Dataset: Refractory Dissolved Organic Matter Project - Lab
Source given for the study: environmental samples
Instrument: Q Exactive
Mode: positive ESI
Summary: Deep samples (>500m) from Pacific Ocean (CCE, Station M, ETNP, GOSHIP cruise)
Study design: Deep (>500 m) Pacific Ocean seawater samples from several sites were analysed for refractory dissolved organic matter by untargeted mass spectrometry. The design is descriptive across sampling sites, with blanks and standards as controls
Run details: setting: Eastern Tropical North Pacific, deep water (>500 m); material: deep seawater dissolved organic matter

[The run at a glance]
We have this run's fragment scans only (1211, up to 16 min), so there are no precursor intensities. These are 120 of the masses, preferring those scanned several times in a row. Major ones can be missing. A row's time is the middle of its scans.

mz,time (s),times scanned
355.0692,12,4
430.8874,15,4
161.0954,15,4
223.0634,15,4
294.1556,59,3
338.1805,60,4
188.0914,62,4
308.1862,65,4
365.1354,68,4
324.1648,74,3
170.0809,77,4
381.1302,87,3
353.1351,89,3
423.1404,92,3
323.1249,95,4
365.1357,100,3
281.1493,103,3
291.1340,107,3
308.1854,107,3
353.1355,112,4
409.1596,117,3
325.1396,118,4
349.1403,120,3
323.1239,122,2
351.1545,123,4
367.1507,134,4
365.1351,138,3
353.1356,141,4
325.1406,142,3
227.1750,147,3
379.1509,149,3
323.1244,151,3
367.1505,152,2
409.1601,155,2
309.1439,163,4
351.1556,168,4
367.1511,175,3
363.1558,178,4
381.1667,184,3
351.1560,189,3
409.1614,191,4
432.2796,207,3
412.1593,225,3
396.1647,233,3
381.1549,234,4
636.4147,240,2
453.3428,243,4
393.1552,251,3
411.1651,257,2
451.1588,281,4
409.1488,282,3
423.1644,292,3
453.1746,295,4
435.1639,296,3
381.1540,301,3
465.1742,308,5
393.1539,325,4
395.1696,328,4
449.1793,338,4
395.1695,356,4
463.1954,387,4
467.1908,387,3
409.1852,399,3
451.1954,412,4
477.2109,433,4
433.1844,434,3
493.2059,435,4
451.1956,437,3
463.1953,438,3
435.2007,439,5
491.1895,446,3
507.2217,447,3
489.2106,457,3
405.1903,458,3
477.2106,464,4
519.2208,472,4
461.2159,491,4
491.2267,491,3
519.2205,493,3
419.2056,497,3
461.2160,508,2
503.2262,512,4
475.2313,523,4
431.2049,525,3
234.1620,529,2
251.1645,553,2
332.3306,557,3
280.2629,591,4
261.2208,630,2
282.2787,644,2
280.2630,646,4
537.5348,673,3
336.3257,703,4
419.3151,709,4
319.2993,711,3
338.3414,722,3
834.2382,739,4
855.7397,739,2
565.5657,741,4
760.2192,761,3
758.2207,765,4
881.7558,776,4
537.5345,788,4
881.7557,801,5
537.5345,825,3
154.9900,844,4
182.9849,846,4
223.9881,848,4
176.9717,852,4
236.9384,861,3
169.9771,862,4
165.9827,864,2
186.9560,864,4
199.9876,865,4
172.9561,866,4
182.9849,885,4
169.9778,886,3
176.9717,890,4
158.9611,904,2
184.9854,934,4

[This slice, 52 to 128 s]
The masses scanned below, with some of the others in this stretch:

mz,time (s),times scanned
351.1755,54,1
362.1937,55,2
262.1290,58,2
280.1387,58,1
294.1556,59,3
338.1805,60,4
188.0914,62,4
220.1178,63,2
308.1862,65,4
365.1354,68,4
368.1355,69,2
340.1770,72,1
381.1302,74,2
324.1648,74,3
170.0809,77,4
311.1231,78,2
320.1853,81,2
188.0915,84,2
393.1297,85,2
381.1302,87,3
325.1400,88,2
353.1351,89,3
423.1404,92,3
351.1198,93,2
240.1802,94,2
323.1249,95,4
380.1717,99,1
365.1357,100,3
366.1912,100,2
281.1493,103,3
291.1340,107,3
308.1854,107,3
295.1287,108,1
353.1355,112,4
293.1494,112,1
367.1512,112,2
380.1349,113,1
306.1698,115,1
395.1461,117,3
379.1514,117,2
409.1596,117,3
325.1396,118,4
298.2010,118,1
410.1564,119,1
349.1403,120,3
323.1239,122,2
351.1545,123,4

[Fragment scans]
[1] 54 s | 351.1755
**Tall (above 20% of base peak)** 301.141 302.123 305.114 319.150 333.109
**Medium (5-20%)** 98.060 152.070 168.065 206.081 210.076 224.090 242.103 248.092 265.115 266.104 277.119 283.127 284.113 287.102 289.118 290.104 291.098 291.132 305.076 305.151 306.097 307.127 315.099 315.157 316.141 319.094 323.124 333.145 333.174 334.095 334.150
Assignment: Ion formula probably C14H27N2O8+. Another ion of the same compound would help confirm this.

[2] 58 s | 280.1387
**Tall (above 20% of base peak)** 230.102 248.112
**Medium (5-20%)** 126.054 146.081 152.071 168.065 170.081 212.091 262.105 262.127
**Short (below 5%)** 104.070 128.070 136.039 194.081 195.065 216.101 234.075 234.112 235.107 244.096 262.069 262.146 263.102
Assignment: Likely formula C11H21NO7 ([M+H]+, ion C11H22NO7+). Class: Organooxygen compounds.

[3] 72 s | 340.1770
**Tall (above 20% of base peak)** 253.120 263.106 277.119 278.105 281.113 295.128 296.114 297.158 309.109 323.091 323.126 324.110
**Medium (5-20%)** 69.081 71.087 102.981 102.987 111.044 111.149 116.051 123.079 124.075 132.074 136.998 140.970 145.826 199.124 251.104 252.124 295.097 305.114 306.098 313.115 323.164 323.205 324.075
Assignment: Ion formula probably C14H28NO8+. What was isolated is the M+2 isotope of that ion.

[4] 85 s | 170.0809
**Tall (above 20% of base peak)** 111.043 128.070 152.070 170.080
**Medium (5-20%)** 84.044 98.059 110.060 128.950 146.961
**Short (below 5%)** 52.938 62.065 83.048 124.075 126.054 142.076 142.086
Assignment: Ion formula C8H12NO3+; adduct and structure open.

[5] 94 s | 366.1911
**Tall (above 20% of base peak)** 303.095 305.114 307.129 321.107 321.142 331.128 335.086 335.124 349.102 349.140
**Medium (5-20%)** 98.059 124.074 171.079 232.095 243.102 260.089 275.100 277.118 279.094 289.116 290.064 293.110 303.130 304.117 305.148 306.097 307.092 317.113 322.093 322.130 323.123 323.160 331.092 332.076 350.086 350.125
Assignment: By mass alone: 171.079 C12H11O+, 98.059 C5H8NO+.

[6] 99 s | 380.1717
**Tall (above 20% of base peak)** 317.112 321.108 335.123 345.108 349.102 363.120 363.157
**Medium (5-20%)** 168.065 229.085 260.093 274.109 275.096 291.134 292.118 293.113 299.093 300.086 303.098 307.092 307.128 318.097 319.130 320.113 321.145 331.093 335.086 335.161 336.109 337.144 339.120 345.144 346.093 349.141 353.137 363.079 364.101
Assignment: By mass alone: 168.065 C8H10NO3+.

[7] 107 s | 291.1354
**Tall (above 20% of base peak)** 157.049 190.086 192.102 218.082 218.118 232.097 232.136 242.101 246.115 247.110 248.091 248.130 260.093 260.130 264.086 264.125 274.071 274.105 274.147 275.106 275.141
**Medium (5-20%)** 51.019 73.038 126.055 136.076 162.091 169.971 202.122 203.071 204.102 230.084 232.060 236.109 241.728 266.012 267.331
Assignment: Losses from the precursor: HCN to 264.125, CH5N to 260.093, HNCO to 248.130. By mass alone: 157.049 C7H9O4+, 126.055 C6H8NO2+.

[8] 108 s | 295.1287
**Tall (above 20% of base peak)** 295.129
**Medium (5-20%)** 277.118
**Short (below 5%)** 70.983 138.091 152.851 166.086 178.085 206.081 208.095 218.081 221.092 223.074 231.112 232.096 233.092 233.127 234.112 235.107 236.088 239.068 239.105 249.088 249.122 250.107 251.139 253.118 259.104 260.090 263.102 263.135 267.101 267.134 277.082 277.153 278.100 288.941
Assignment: Ion formula C14H19N2O5+; adduct and structure open.

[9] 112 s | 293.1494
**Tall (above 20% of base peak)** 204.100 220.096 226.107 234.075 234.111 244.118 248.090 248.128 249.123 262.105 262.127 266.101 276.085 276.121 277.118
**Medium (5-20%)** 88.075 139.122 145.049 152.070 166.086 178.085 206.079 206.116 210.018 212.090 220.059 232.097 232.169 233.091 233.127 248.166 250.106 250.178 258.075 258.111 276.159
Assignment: Losses from the precursor: H2O + NH3 to 258.111, CH3NO to 248.128, C3H9N to 234.075, C2H4O2 to 233.127. Ion formula probably C15H21N2O4+. A better scan would help confirm this.

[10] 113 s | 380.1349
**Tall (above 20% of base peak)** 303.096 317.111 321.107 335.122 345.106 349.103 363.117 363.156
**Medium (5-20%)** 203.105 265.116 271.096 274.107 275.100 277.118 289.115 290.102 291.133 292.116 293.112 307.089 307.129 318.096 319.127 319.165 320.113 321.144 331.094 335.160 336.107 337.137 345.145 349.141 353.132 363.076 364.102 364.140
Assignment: Reads as metal adduct ion.

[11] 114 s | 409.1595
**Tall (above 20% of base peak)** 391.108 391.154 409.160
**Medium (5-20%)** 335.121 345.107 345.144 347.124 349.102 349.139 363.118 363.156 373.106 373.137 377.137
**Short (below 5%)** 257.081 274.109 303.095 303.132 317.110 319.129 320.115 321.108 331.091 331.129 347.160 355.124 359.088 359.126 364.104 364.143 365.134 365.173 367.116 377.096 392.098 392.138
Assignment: Losses from the precursor: 2 H2O to 373.137, C2H6O to 363.118, CH2O2 + H2O to 345.144.

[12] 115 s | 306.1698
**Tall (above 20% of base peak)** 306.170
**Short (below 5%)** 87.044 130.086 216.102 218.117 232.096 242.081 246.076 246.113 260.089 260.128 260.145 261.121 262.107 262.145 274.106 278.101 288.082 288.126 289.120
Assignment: Losses from the precursor: C2H6O to 260.128. Ion formula probably C17H24NO4+. A better scan would help confirm this.

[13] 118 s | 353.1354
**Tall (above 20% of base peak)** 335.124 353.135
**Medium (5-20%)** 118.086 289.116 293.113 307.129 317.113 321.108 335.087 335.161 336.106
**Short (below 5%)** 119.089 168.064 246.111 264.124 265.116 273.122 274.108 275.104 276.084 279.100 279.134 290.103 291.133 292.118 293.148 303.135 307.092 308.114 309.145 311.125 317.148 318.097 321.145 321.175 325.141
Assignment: Losses from the precursor: H2O to 335.124, CH4O to 321.108, CH2O2 to 307.129, C2H4O2 to 293.113. By mass alone: 118.086 C5H12NO2+.

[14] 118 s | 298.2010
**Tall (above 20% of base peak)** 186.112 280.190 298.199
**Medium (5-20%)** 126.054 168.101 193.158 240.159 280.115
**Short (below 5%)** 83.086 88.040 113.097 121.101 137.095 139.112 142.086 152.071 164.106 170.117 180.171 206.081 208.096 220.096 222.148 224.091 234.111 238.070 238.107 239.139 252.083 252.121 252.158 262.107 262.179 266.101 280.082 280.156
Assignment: Ion formula C16H28NO4+; adduct and structure open.

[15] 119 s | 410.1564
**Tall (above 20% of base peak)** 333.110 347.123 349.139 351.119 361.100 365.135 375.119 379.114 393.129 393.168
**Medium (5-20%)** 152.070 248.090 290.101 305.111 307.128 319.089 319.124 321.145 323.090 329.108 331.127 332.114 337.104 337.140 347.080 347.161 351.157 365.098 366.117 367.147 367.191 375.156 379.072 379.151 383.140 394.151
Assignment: Losses from the precursor: NH3 to 393.129, CH5N to 379.114, H2O + NH3 to 375.119, CH3NO to 365.135. By mass alone: 152.070 C8H10NO2+.

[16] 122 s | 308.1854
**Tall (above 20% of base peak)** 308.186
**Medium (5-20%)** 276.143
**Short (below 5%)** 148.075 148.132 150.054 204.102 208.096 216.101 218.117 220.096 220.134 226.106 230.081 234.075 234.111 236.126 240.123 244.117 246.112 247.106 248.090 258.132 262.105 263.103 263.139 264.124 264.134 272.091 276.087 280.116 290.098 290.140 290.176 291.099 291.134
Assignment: Likely calcium adduct ion: CaC12H29N4ONa+.

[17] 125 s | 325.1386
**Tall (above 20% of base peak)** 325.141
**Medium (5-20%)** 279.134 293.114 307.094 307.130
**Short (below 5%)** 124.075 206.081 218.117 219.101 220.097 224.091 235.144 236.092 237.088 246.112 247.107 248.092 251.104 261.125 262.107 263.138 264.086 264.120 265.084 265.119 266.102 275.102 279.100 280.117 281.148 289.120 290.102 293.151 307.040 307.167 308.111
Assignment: Losses from the precursor: NH3 to 308.111, CO2 to 281.148, CH3NO to 280.117. By mass alone: 124.075 C7H10NO+.

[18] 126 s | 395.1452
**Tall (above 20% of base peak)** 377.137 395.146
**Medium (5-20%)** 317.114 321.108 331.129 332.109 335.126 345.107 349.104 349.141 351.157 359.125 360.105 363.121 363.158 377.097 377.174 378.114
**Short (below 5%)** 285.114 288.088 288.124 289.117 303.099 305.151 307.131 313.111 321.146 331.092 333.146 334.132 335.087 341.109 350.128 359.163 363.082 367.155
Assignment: Reads as metal adduct ion.

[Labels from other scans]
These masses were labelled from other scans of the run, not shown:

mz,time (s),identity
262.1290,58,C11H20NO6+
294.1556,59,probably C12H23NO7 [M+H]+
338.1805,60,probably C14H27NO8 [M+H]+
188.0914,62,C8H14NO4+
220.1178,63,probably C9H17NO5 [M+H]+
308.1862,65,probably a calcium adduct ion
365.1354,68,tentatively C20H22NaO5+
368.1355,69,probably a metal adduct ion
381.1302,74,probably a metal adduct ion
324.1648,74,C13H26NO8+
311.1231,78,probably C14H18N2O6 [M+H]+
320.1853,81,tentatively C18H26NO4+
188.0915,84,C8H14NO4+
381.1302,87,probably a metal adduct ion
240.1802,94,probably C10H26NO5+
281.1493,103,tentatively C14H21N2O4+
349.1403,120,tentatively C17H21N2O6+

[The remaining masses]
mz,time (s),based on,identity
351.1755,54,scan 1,tentatively C14H27N2O8+
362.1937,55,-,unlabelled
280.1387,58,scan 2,probably C11H21NO7 [M+H]+
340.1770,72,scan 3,perhaps an isotope peak of C14H28NO8+
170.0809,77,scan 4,C8H12NO3+
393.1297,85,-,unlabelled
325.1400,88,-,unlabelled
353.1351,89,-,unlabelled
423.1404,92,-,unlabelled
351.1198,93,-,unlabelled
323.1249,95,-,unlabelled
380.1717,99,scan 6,unlabelled
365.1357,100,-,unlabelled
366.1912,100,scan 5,unlabelled
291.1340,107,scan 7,unlabelled
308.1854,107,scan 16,probably a calcium adduct ion
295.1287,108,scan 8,C14H19N2O5+
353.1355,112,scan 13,unlabelled
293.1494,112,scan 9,tentatively C15H21N2O4+
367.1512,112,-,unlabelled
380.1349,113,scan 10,probably a metal adduct ion
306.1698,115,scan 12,tentatively C17H24NO4+
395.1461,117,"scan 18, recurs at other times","probably a metal adduct ion (perhaps background, or a peak's tail)"
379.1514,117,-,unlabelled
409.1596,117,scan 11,unlabelled
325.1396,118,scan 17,unlabelled
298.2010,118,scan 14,C16H28NO4+
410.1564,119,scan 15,unlabelled
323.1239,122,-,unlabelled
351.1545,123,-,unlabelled